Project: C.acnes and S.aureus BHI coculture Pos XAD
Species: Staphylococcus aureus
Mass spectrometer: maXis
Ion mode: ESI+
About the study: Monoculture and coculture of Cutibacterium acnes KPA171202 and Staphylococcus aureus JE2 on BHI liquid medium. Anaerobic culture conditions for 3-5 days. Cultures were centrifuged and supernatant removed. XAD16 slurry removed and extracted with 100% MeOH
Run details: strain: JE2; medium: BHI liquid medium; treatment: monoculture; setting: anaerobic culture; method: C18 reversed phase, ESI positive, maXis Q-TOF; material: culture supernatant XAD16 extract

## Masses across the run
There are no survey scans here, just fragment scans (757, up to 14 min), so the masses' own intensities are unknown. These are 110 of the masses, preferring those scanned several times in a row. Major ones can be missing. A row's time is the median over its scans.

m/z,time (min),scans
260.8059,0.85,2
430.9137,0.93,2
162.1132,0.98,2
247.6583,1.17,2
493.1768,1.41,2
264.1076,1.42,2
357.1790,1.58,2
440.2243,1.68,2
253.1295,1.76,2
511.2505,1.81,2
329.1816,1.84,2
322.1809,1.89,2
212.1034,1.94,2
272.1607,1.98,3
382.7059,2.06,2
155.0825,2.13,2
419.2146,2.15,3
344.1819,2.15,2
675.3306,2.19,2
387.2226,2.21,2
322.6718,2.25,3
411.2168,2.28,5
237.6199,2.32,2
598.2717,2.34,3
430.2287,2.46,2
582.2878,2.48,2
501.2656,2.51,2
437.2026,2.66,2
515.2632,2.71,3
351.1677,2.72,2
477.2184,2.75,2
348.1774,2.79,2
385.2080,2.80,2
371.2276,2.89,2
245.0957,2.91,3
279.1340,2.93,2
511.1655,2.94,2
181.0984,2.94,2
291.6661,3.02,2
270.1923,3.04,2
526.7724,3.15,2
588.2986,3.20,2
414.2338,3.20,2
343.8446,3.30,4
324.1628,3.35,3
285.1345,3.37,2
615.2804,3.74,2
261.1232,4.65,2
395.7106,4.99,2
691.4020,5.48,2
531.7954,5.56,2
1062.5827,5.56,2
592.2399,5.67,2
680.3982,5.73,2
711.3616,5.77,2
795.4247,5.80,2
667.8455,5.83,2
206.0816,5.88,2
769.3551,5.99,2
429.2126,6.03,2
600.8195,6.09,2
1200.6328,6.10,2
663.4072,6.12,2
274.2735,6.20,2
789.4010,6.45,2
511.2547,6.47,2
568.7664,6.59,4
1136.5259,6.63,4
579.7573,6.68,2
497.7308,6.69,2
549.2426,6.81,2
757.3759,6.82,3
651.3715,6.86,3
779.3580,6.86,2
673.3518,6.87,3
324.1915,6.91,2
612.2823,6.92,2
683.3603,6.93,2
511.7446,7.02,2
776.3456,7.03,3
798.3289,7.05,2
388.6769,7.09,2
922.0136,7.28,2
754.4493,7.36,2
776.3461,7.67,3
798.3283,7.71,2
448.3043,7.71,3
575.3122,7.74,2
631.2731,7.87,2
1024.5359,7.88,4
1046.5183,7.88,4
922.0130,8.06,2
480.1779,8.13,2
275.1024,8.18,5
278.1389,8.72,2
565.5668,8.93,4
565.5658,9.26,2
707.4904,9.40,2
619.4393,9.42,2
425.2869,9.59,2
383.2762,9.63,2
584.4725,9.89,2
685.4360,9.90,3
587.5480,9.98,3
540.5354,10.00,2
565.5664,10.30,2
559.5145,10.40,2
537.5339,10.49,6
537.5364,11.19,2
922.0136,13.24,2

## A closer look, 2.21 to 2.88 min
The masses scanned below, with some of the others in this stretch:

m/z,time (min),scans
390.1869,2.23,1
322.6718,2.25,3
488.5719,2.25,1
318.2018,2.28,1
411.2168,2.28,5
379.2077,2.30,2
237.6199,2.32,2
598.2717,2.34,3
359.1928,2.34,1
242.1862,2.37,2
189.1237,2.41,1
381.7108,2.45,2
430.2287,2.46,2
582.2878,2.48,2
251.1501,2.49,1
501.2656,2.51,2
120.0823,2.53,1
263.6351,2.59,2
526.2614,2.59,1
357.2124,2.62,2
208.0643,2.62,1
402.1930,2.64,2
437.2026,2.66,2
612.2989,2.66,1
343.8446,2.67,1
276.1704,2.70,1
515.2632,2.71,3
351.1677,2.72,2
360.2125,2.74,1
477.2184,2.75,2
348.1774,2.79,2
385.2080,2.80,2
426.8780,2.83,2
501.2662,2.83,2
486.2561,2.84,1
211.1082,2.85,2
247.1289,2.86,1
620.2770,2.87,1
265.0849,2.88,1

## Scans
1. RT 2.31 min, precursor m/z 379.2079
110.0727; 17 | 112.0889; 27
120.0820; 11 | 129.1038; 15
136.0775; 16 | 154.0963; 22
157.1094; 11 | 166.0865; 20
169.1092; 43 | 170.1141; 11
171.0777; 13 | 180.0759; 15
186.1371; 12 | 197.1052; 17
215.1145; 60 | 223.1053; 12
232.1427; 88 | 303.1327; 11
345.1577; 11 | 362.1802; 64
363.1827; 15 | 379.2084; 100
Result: [M+H]+ of C17H26N6O4; probably Arg-Gly-Phe, NC(N)=NCCCC(N)C(=O)NCC(=O)NC(Cc1ccccc1)C(=O)O or a near isomer. Confidence 0.71. Likely class: Polypeptides.
Annotated peaks: 110.0727 C5H8N3+; 120.0820 C8H10N+; 129.1038 C6H13N2O+; 136.0775 C8H10NO+; 157.1094 C6H13N4O+; 166.0865 C9H12NO2+; 169.1092 C7H13N4O+; 171.0777 C7H11N2O3+; 180.0759 C6H8N6O+•; 197.1052 C8H13N4O2+; 215.1145 C8H15N4O3+; 232.1427 C8H18N5O3+; 303.1327 C14H17N5O3+•; 379.2084 C17H27N6O4+ precursor

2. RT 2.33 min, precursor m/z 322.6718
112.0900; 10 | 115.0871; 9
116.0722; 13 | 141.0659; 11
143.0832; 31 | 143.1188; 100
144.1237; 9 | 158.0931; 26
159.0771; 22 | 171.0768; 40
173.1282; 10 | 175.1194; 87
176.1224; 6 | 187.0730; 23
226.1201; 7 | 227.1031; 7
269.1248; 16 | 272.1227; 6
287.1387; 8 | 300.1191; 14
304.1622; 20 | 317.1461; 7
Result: Fragments with one fitting formula: 116.0722 C5H10NO2+, 115.0871 C5H11N2O+.

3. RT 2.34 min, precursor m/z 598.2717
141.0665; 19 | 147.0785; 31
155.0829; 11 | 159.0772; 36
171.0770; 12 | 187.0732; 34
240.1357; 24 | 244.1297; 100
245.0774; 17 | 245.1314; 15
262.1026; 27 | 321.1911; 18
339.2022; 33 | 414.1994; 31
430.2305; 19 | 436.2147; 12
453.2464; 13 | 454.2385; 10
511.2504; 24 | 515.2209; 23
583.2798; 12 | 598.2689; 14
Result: Fragments with one fitting formula: 171.0770 C7H11N2O3+, 159.0772 C6H11N2O3+, 141.0665 C6H9N2O2+.

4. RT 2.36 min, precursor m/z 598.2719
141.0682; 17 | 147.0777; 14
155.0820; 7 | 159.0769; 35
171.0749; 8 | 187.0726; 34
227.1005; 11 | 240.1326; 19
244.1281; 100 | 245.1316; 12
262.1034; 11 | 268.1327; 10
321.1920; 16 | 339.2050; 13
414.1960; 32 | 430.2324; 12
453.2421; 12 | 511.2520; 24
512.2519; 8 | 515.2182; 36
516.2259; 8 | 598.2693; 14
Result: Fragments with one fitting formula: 159.0769 C6H11N2O3+.

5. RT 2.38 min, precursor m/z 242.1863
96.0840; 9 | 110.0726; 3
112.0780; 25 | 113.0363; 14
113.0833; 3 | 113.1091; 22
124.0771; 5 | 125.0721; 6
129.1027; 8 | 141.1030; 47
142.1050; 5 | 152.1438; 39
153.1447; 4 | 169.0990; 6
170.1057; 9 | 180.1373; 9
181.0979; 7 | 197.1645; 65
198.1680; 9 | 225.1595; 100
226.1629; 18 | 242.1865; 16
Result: Composition C12H24N3O2+; not identified further. This scan alone may not settle the call.

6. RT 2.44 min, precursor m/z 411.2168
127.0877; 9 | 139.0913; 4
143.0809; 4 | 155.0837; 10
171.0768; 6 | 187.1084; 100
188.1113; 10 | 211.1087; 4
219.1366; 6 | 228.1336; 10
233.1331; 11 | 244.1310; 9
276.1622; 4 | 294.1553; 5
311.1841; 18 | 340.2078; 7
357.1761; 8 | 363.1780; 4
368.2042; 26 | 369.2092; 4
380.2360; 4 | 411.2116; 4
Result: Fragments with one fitting formula: 171.0768 C7H11N2O3+, 127.0877 C6H11N2O+.

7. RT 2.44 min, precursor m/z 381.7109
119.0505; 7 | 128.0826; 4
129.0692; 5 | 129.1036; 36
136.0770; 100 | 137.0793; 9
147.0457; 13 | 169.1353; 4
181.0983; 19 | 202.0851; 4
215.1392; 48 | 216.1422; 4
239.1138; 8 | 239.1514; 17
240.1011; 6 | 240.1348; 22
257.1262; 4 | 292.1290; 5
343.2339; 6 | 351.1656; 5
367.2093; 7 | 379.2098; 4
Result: Fragments with one fitting formula: 136.0770 C8H10NO+, 129.1036 C6H13N2O+.

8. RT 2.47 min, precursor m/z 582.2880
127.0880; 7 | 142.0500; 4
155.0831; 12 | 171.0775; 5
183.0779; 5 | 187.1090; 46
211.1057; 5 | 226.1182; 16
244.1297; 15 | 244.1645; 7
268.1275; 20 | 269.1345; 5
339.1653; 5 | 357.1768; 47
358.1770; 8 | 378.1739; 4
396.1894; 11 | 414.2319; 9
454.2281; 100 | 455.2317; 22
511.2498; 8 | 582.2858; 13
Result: C25H40N7O9+; most likely C25H39N7O9 as [M+H]+. No structure assigned. Confidence 0.76.
Ranked candidates for C25H39N7O9 [M+H]+: CC(N)C(=O)NCC(=O)N1CCCC1C(=O)N1CC(O)CC1C(=O)NCC(=O)N1CCCC1C(=O)NC(C)C(=O)O (in silico), p=16%; none of these, p=84%
Annotated peaks: 127.0880 C6H11N2O+; 155.0831 C7H11N2O2+; 171.0775 C7H11N2O3+; 183.0779 C8H11N2O3+; 187.1090 C8H15N2O3+; 211.1057 C5H15N4O5+; 244.1297 C10H18N3O4+; 268.1275 C7H18N5O6+; 358.1770 C19H24N3O4+; 396.1894 C17H26N5O6+; 454.2281 C15H32N7O9+; 582.2858 C25H40N7O9+ precursor

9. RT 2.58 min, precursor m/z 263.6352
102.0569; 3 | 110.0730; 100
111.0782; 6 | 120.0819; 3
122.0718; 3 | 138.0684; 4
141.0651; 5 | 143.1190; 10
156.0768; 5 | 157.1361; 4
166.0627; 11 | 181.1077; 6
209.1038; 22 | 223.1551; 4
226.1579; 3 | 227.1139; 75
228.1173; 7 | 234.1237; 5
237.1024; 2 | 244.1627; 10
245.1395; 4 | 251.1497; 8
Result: Not annotated.

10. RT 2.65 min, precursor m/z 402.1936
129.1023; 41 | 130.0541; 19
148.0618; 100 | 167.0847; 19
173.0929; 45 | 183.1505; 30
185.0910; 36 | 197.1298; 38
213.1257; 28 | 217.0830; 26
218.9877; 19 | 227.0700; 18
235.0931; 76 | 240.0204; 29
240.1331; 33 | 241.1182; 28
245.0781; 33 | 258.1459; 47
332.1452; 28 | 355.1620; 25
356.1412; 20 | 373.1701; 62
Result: Fragments with one fitting formula: 173.0929 C7H13N2O3+.

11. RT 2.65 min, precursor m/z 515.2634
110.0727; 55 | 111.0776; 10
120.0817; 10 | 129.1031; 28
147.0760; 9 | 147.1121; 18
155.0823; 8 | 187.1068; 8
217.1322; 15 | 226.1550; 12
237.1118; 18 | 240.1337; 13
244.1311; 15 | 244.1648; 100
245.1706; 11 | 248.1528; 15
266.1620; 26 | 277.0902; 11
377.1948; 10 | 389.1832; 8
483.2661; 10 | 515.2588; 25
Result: Fragments with one fitting formula: 120.0817 C8H10N+.

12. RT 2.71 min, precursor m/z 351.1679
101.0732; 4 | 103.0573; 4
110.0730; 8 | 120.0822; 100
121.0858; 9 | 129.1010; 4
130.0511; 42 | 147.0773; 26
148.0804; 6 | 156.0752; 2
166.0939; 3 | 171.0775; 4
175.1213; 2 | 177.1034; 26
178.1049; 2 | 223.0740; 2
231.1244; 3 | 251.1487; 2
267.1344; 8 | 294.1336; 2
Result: [M+H]+ of C16H22N4O5; a weak lead is Gly-Phe-Gln, NCC(=O)NC(Cc1ccccc1)C(=O)NC(CCC(N)=O)C(=O)O or something close to it. Confidence 0.69.
Annotated peaks: 120.0822 C8H10N+; 130.0511 C5H8NO3+; 147.0773 C5H11N2O3+; 171.0775 C7H11N2O3+; 177.1034 C10H13N2O+; 267.1344 C13H19N2O4+

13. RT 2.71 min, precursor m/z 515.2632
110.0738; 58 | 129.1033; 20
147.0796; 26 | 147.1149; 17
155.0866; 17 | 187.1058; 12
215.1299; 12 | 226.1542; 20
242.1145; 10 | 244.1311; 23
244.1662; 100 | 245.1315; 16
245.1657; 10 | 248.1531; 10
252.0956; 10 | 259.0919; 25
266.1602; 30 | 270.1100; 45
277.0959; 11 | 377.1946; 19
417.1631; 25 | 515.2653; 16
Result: Fragments with one fitting formula: 155.0866 C12H11+, 129.1033 C6H13N2O+.

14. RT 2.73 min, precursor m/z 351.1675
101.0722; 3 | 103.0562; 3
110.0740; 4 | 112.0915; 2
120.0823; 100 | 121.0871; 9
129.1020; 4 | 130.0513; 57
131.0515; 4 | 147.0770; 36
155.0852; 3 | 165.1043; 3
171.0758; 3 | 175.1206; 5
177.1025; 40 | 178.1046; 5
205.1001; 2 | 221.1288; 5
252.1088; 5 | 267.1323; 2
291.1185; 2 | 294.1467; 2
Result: [M+H]+ of C16H22N4O5; a weak lead is Gly-Phe-Gln, NCC(=O)NC(Cc1ccccc1)C(=O)NC(CCC(N)=O)C(=O)O or something close to it. Confidence 0.69.
Annotated peaks: 120.0823 C8H10N+; 130.0513 C5H8NO3+; 147.0770 C5H11N2O3+; 175.1206 C6H15N4O2+; 177.1025 C10H13N2O+; 221.1288 C12H17N2O2+

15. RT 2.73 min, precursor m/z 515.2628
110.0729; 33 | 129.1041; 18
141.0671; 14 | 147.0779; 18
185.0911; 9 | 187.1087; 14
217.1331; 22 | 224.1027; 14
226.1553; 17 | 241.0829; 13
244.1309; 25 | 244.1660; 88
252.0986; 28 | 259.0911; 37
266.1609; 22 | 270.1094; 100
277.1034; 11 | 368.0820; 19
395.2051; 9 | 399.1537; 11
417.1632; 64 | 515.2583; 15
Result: Unassigned.

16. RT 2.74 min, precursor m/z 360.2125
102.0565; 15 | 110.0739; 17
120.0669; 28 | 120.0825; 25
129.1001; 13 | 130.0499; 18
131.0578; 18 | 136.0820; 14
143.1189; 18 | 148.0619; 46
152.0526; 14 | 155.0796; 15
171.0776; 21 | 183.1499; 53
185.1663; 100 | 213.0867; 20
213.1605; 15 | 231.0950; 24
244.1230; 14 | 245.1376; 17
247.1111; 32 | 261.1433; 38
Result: C16H30N3O6+; most likely C16H29N3O6 as [M+H]+. No structure assigned. Confidence 0.92.
Ranked candidates for C16H29N3O6 [M+H]+: Val-Leu-Glu, CC(C)CC(NC(=O)C(N)C(C)C)C(=O)NC(CCC(=O)O)C(=O)O, p=5%; Val-Ile-Glu, CCC(C)C(NC(=O)C(N)C(C)C)C(=O)NC(CCC(=O)O)C(=O)O, p=5%; Leu-Val-Glu, CC(C)CC(N)C(=O)NC(C(=O)NC(CCC(=O)O)C(=O)O)C(C)C, p=3%; none of these, p=87%
Annotated peaks: 102.0565 C4H8NO2+; 120.0669 C4H10NO3+; 130.0499 C5H8NO3+; 143.1189 C7H15N2O+; 148.0619 C5H10NO4+; 171.0776 C7H11N2O3+; 183.1499 C10H19N2O+; 185.1663 C10H21N2O+; 213.1605 C11H21N2O2+; 244.1230 C14H16N2O2+•

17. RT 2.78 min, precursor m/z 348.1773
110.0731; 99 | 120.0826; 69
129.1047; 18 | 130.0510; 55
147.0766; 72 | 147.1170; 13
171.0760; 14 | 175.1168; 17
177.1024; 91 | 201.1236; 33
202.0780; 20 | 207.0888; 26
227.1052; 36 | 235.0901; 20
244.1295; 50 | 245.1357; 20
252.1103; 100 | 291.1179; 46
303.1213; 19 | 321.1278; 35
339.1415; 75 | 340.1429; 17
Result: Neutral losses: C2H7N to 303.1213. Fragments with one fitting formula: 147.1170 C11H15+, 147.0766 C5H11N2O3+, 130.0510 C5H8NO3+.

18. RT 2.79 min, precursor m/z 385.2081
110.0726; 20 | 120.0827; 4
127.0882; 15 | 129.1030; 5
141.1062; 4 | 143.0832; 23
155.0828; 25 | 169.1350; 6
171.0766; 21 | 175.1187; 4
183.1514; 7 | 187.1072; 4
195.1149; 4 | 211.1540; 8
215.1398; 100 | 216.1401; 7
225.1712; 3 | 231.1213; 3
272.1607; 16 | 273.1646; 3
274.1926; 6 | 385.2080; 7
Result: Ion formula probably C17H29N4O6+. Confidence 0.56.
Annotated peaks: 110.0726 C5H8N3+; 127.0882 C6H11N2O+; 129.1030 C6H13N2O+; 143.0832 C6H11N2O2+; 155.0828 C7H11N2O2+; 169.1350 C9H17N2O+; 171.0766 C7H11N2O3+; 215.1398 C10H19N2O3+; 216.1401 C14H18NO+; 272.1607 C12H22N3O4+; 274.1926 C16H24N3O+; 385.2080 C17H29N4O6+ precursor

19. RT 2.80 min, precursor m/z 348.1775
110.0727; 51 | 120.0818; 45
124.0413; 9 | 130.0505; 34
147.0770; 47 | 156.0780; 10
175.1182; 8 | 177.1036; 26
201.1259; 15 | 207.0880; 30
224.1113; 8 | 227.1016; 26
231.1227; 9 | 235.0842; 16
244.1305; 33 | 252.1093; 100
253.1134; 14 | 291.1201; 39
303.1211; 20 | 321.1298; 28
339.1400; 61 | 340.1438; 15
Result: Neutral losses: C2H7N to 303.1211. Fragments with one fitting formula: 147.0770 C5H11N2O3+, 130.0505 C5H8NO3+, 120.0818 C8H10N+.

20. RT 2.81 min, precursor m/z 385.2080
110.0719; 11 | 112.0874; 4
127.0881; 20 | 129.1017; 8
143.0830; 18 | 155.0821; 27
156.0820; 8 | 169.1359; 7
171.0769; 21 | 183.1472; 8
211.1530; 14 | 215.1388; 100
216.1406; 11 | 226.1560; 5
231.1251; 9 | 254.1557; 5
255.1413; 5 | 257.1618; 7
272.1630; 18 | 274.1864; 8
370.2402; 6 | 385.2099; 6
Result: Ion formula probably C17H29N4O6+. Confidence 0.56.
Annotated peaks: 110.0719 C5H8N3+; 112.0874 C5H10N3+; 127.0881 C6H11N2O+; 143.0830 C6H11N2O2+; 155.0821 C7H11N2O2+; 156.0820 C11H10N+; 171.0769 C7H11N2O3+; 215.1388 C10H19N2O3+; 226.1560 C11H20N3O2+; 231.1251 C11H19O5+; 257.1618 C11H21N4O3+; 272.1630 C12H22N3O4+; 385.2099 C17H29N4O6+ precursor

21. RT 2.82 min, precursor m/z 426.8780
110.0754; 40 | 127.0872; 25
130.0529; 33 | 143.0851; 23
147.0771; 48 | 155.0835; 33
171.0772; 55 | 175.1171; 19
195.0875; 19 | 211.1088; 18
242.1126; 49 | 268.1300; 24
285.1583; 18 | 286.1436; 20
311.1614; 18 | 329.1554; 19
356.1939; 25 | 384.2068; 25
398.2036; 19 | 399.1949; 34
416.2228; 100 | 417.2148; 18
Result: Fragments with one fitting formula: 171.0772 C7H11N2O3+, 147.0771 C5H11N2O3+.

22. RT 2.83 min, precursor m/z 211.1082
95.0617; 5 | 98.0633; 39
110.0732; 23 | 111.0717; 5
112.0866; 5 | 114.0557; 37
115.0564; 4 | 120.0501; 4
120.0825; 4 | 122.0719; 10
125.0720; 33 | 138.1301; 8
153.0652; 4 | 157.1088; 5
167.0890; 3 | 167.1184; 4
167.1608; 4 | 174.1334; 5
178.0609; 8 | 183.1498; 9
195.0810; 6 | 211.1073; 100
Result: Ion formula probably C10H15N2O3+. This scan alone may not settle the call.

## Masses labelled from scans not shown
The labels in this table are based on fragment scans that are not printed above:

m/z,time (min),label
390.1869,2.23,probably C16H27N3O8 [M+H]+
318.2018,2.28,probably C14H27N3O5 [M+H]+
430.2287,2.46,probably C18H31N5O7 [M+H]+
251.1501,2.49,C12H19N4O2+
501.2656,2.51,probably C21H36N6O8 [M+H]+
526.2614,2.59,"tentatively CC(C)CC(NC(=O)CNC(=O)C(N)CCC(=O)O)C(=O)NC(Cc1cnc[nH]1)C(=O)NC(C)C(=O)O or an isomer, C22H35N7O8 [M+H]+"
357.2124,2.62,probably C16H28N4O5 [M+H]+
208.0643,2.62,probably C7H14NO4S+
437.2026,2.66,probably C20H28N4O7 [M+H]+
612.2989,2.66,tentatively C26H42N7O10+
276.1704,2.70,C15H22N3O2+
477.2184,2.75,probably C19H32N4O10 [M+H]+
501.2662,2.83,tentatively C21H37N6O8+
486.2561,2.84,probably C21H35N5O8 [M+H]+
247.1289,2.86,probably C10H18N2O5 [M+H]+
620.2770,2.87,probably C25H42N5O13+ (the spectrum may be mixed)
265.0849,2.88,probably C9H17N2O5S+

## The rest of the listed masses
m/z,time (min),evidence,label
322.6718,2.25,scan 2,unknown
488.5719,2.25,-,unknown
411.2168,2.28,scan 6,unknown
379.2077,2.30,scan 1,"likely Arg-Gly-Phe or an isomer, C17H26N6O4 [M+H]+"
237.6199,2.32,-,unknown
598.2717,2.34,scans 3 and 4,unknown
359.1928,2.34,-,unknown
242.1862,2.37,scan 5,probably C12H24N3O2+
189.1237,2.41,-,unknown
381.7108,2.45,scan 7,unknown
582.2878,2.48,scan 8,probably C25H39N7O9 [M+H]+
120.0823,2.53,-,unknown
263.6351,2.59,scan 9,unknown
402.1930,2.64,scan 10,unknown
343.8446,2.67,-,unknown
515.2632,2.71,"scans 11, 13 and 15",unknown
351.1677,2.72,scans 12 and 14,"tentatively Gly-Phe-Gln or an isomer, C16H22N4O5 [M+H]+"
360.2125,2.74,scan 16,probably C16H29N3O6 [M+H]+
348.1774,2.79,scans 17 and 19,unknown
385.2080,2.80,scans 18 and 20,tentatively C17H29N4O6+
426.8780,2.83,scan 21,unknown
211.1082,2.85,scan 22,tentatively C10H15N2O3+